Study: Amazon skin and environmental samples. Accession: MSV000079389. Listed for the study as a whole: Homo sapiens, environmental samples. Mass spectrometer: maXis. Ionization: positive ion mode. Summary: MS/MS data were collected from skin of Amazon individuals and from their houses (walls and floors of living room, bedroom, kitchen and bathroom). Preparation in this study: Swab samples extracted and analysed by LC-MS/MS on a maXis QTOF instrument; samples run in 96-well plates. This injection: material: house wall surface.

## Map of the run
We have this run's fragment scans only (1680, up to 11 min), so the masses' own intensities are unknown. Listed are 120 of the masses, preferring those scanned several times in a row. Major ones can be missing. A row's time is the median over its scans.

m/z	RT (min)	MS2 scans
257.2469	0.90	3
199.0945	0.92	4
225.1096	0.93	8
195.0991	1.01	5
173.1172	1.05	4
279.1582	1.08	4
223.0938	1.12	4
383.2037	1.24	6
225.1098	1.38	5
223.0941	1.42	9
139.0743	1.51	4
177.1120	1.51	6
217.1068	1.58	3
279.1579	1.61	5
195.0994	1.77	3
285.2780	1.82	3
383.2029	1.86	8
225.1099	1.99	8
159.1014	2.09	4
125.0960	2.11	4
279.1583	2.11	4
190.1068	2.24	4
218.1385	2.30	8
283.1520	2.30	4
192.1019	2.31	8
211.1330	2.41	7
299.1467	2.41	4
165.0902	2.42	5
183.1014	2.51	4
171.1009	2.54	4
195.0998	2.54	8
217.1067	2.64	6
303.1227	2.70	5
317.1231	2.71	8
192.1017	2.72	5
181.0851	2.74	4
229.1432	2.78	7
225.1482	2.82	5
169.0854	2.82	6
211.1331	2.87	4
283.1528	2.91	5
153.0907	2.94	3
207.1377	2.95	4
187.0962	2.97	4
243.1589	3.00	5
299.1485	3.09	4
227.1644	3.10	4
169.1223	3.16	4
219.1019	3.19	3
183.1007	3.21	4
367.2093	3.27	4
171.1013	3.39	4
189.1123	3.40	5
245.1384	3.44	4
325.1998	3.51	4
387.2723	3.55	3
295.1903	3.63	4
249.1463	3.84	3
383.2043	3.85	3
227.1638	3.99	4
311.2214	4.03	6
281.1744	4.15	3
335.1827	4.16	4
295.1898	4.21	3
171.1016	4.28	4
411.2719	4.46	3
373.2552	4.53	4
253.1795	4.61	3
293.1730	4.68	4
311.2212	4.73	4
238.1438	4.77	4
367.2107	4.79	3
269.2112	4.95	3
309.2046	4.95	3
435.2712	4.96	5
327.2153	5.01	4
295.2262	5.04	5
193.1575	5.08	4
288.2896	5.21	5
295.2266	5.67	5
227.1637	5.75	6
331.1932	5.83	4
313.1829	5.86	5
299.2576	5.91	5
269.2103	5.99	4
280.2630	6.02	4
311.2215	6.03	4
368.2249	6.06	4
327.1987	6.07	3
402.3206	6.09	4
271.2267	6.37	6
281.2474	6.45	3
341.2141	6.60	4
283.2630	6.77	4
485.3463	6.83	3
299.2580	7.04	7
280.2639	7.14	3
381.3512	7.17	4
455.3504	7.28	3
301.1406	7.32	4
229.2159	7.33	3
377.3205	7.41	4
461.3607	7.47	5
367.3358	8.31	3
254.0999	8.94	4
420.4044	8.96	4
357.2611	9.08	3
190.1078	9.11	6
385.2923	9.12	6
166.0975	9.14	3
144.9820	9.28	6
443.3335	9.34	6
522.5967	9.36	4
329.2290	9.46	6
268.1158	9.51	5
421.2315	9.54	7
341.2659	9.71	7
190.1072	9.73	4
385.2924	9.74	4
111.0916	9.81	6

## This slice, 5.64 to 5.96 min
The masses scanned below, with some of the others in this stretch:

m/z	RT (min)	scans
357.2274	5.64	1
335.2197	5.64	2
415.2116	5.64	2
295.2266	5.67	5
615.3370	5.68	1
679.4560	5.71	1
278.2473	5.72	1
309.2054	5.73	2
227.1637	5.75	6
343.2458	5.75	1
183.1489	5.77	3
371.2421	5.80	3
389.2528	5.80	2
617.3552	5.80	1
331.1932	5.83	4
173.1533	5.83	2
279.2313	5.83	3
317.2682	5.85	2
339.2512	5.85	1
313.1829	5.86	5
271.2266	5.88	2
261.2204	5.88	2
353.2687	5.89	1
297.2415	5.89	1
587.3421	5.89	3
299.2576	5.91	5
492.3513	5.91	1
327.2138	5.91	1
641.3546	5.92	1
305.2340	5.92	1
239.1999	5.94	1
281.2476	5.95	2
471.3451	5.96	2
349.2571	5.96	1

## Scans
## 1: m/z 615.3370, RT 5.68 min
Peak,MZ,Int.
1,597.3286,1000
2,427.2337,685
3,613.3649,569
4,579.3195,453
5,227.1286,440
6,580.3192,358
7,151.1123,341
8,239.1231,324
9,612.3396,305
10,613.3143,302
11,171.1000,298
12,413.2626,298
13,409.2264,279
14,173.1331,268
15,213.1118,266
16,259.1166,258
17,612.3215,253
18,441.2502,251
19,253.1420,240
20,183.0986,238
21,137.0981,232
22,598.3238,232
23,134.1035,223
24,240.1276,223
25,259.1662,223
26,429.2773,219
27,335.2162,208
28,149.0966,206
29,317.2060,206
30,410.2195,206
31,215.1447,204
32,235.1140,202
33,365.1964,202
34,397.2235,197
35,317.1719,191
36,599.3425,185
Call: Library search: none. Formula: undetermined. Low-mass fragments fit 173.1331 C13H17+, 151.1123 C10H15O+, 149.0966 C10H13O+.

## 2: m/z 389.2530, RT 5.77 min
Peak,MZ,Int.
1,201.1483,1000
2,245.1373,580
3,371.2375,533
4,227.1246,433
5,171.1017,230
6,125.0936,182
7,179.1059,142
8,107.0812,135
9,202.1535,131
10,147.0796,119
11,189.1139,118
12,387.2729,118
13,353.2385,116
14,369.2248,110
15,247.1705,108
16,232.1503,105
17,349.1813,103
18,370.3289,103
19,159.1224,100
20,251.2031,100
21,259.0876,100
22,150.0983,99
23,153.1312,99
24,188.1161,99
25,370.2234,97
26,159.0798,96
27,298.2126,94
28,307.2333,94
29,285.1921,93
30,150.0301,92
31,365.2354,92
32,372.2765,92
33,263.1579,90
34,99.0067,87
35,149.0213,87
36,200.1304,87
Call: Best ion formula, uncertain: C20H37O7+. This scan alone may not settle the call.

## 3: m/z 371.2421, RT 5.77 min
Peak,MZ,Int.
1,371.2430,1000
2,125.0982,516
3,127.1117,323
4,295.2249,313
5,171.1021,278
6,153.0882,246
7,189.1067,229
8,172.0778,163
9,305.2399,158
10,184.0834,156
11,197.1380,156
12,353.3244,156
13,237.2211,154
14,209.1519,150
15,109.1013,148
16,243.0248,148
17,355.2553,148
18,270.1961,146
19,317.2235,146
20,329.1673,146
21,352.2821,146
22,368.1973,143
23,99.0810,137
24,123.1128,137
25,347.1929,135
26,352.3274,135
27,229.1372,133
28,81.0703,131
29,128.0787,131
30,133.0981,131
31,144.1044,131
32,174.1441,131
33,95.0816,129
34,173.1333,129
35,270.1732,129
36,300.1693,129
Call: Best ion formula, uncertain: C20H35O6+. This scan alone may not settle the call. Some main peaks are unassigned, so the spectrum may be mixed.

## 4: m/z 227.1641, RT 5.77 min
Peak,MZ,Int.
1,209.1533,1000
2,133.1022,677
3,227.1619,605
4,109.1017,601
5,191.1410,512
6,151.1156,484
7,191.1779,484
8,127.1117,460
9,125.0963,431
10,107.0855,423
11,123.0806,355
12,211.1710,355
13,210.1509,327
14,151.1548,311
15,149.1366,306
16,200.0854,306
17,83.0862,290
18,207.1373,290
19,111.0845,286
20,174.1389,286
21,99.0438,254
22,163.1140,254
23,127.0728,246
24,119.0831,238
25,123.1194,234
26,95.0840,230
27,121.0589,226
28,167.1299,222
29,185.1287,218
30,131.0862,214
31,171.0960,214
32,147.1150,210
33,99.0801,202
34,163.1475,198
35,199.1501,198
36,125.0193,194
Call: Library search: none. Candidate ion formulas, none certain: C13H23O3+ 0.87. Assuming C13H23O3+: fragment formulas: 209.1533 C13H21O2+, 163.1475 C12H19+, 133.1022 C10H13+, 131.0862 C10H11+, 127.1117 C8H15O+, 125.0963 C8H13O+, 123.0806 C8H11O+, 109.1017 C8H13+, 107.0855 C8H11+, 99.0801 C6H11O+, 99.0438 C5H7O2+, 83.0862 C6H11+. Precursor loses H2O to 209.1533, CH2O2 + H2O to 163.1475.

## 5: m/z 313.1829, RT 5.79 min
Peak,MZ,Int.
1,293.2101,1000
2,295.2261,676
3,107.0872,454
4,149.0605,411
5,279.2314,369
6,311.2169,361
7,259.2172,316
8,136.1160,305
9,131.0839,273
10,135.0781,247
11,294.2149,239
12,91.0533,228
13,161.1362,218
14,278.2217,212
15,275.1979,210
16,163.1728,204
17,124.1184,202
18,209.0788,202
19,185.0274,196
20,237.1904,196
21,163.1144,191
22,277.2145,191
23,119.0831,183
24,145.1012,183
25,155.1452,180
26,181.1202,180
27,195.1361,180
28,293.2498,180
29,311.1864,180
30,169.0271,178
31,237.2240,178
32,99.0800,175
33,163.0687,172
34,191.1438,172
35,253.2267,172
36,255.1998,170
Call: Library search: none. Formula: undetermined.

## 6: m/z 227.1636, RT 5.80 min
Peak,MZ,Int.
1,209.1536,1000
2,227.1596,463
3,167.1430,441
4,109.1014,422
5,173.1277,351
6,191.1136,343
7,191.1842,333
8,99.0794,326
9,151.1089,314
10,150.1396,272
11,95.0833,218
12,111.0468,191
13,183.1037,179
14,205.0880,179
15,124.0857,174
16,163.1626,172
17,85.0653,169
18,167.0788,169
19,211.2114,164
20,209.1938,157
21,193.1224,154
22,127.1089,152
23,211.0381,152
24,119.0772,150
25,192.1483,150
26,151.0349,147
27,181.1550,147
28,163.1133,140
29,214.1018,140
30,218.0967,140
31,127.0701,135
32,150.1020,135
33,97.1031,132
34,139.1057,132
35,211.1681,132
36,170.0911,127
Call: Best ion formula, uncertain: C13H23O3+.

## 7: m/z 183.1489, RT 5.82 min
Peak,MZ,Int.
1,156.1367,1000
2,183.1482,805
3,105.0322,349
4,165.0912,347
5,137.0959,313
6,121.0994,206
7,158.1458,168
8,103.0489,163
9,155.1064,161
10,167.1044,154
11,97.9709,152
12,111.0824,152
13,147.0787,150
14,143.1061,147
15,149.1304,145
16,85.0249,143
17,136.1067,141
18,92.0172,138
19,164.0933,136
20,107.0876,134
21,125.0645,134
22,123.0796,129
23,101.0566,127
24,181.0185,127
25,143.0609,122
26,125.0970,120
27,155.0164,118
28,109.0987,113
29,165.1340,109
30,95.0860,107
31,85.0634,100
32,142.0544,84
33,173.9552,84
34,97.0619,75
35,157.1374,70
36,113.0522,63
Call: Best ion formula, uncertain: C10H19N2O+. This scan alone may not settle the call. Some main peaks are unassigned, so the spectrum may be mixed.

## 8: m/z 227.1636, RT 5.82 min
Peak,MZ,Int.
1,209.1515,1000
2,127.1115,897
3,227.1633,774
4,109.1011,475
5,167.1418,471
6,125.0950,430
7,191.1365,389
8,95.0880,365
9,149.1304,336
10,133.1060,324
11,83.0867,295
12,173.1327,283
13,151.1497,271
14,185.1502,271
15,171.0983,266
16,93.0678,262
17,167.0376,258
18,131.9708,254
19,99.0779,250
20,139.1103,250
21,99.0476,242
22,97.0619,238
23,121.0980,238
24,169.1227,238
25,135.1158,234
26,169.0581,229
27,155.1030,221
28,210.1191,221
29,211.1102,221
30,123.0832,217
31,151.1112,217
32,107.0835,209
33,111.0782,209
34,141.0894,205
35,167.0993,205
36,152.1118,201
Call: Ion formula C13H23O3+; adduct and structure open. This scan alone may not settle the call. Some main peaks are unassigned, so the spectrum may be mixed.

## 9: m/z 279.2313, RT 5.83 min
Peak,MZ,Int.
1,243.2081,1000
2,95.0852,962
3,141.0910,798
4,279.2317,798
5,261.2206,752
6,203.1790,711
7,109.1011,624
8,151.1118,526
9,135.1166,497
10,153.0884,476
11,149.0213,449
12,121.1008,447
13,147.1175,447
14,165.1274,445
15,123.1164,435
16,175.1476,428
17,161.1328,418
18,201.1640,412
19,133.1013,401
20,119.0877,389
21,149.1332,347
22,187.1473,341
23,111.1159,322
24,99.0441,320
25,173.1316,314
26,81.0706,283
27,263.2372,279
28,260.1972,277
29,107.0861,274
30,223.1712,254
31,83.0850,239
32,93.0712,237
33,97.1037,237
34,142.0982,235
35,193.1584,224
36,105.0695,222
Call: Ion formula C18H31O2+; adduct and structure open.
Peak formulas, by exact mass:
81.0706: C6H9+
83.0850: C6H11+
95.0852: C7H11+
99.0441: C5H7O2+
105.0695: C8H9+
107.0861: C8H11+
109.1011: C8H13+
111.1159: C8H15+
121.1008: C9H13+
123.1164: C9H15+
133.1013: C10H13+
135.1166: C10H15+
141.0910: C8H13O2+
147.1175: C11H15+
149.1332: C11H17+
151.1118: C10H15O+
161.1328: C12H17+
165.1274: C11H17O+
175.1476: C13H19+
193.1584: C13H21O+ (loss of C5H10O)
201.1640: C15H21+
203.1790: C15H23+ (loss of C3H8O2)
261.2206: C18H29O+ (loss of H2O)
279.2317: C18H31O2+ (precursor)

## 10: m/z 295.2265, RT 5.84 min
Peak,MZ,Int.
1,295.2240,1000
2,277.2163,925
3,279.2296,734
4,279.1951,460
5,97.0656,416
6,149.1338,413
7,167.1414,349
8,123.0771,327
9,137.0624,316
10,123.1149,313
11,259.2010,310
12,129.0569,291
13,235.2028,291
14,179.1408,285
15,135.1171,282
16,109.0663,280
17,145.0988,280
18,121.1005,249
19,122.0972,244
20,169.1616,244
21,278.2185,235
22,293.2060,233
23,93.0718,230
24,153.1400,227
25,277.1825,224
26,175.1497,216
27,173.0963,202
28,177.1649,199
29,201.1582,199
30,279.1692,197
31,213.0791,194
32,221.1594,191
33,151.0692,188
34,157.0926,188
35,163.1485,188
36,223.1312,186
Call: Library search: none. Formula: undetermined. Precursor loses H2O to 277.2163. Low-mass fragments fit 163.1485 C12H19+, 135.1171 C10H15+, 121.1005 C9H13+, 97.0656 C6H9O+.

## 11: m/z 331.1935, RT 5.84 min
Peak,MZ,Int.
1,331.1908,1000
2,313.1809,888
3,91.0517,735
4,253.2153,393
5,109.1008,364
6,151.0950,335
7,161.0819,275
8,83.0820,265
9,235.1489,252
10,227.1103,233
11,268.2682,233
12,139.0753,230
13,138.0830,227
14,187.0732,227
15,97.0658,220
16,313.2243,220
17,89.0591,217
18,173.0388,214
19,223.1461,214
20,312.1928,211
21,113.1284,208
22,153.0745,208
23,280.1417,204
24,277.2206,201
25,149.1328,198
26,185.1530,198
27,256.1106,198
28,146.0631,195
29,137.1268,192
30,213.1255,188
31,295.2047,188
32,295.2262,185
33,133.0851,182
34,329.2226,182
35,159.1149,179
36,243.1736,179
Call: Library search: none. Formula: undetermined. Low-mass fragments fit 149.1328 C11H17+, 109.1008 C8H13+, 97.0658 C6H9O+, 89.0591 C4H9O2+.

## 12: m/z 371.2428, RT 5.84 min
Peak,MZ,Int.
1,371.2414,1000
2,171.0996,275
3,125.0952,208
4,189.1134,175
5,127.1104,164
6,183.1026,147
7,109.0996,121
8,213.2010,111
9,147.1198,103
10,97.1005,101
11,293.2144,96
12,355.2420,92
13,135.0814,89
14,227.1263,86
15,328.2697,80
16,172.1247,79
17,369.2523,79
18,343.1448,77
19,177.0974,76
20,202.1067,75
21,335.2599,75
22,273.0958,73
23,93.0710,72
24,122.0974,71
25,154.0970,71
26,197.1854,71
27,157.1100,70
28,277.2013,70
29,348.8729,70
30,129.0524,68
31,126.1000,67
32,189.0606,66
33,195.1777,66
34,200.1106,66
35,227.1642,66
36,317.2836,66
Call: Best ion formula, uncertain: C20H35O6+. This scan alone may not settle the call.

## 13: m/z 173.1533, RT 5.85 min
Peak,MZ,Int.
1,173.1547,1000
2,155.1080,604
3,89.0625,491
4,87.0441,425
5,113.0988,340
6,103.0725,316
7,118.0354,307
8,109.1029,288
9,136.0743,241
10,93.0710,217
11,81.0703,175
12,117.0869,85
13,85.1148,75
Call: Likely formula C10H20O2 ([M+H]+, ion C10H21O2+).

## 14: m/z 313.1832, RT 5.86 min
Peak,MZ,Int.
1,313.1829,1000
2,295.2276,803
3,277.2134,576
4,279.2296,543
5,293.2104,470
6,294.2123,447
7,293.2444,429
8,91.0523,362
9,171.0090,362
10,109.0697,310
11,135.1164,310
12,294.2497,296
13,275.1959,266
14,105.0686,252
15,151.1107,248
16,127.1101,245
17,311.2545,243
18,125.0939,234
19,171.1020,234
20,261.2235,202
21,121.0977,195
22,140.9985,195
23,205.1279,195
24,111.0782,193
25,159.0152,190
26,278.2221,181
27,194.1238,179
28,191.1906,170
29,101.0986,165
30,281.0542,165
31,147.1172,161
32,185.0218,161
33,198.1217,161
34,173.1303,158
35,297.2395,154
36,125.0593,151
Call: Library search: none. Formula: undetermined. Low-mass fragments fit 171.1020 C9H15O3+, 147.1172 C11H15+, 135.1164 C10H15+.

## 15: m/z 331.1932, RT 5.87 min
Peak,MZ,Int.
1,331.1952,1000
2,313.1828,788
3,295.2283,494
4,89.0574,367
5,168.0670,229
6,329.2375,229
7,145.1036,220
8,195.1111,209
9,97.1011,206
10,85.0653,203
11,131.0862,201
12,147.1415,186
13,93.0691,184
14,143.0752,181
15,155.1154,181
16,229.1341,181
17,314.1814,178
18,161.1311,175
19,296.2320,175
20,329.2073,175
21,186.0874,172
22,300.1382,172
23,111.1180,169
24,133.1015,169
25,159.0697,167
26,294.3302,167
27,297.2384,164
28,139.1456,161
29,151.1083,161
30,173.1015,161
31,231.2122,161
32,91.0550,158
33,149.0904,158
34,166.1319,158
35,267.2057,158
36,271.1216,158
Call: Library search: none. Formula: undetermined. Precursor loses H2O to 313.1828. Low-mass fragments fit 133.1015 C10H13+, 131.0862 C10H11+, 97.1011 C7H13+, 93.0691 C7H9+, 91.0550 C7H7+, 85.0653 C5H9O+.

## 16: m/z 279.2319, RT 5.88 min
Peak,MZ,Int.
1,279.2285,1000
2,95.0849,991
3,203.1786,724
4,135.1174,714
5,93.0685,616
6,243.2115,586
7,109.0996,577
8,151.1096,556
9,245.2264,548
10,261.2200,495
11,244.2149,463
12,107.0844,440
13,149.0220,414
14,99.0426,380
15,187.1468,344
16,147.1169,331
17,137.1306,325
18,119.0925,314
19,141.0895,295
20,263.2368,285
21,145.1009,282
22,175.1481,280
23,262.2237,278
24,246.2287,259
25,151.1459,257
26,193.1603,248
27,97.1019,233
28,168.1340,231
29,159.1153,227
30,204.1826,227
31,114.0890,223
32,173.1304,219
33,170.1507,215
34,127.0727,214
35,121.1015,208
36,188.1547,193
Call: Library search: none. Formula: undetermined. Precursor loses H2O to 261.2200, 2 H2O to 243.2115. Low-mass fragments fit 147.1169 C11H15+, 135.1174 C10H15+, 121.1015 C9H13+, 97.1019 C7H13+, 95.0849 C7H11+.

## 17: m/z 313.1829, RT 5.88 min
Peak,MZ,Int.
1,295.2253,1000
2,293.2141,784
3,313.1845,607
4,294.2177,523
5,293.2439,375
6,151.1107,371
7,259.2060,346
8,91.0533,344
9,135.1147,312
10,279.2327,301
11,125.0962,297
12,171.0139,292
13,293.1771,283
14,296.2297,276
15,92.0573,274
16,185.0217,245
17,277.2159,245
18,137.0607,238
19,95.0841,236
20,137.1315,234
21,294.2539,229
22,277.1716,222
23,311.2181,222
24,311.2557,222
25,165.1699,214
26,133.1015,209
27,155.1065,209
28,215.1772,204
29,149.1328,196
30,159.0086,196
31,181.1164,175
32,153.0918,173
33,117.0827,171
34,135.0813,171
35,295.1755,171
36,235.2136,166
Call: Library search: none. Formula: undetermined. Precursor loses HF to 293.1771. Low-mass fragments fit 153.0918 C9H13O2+, 149.1328 C11H17+, 137.0607 C8H9O2+, 135.0813 C9H11O+, 133.1015 C10H13+.

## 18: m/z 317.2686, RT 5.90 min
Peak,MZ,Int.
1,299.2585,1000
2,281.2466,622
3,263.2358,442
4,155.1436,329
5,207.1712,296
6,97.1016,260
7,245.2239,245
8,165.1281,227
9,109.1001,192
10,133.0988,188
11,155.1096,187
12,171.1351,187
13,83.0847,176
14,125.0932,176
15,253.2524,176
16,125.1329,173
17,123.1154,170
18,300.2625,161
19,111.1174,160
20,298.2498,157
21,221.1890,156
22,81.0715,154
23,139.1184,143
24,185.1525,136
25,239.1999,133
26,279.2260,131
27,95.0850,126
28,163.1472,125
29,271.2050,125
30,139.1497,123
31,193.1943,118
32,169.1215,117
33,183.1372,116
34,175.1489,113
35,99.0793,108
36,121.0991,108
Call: Likely formula C18H36O4 ([M+H]+, ion C18H37O4+).
Peak formulas, by exact mass:
83.0847: C6H11+
95.0850: C7H11+
97.1016: C7H13+
111.1174: C8H15+
125.1329: C9H17+
155.1436: C10H19O+
163.1472: C12H19+
165.1281: C11H17O+
169.1215: C10H17O2+
185.1525: C11H21O2+
221.1890: C15H25O+
239.1999: C15H27O2+
253.2524: C17H33O+ (loss of CH2O2 + H2O)
263.2358: C18H31O+ (loss of 3 H2O)
281.2466: C18H33O2+ (loss of 2 H2O)
299.2585: C18H35O3+ (loss of H2O)

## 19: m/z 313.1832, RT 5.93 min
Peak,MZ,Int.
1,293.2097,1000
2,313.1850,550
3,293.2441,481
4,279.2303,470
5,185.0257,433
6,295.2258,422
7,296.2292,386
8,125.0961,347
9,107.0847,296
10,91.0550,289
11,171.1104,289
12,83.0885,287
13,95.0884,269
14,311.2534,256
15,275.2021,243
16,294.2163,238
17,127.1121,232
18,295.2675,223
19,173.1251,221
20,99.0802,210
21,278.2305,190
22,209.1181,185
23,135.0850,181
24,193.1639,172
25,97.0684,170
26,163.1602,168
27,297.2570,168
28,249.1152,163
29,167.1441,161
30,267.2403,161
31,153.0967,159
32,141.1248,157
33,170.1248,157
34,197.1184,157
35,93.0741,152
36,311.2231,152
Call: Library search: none. Formula: undetermined. Low-mass fragments fit 167.1441 C11H19O+, 127.1121 C8H15O+, 91.0550 C7H7+.

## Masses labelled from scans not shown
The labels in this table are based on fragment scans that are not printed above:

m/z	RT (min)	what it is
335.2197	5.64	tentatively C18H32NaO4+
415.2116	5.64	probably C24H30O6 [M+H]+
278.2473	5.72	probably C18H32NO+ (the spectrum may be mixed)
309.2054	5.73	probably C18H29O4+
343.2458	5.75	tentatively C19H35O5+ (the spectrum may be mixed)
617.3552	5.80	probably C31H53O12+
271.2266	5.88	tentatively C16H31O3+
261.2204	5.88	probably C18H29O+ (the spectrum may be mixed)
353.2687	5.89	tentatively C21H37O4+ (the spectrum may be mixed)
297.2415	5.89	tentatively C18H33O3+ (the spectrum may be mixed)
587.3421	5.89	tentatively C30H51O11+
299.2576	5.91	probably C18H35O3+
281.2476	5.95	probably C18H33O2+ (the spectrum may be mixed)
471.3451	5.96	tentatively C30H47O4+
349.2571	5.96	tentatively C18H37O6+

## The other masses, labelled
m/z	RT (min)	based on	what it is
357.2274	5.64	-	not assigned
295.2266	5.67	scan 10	not assigned
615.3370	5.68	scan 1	not assigned
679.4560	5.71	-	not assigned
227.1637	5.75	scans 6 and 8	tentatively C13H23O3+
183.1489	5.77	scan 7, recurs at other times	tentatively C10H19N2O+ (the spectrum may be mixed) (perhaps background, or a peak's tail)
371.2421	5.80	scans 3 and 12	tentatively C20H35O6+ (the spectrum may be mixed)
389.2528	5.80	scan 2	tentatively C20H37O7+
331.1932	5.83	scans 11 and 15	not assigned
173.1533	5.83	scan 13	probably C10H20O2 [M+H]+
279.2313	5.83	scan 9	C18H31O2+
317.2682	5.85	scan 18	probably C18H36O4 [M+H]+
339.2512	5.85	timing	probably [M+Na]+ of the molecule that gives 317.2682 (C18H36O4)
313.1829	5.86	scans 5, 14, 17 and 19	not assigned
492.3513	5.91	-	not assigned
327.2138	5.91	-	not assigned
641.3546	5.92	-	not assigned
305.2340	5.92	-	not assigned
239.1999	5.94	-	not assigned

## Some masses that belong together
- At 5.85 min, 2 masses probably come from one molecule, C18H36O4: 317.2682 [M+H]+ and 339.2512 [M+Na]+.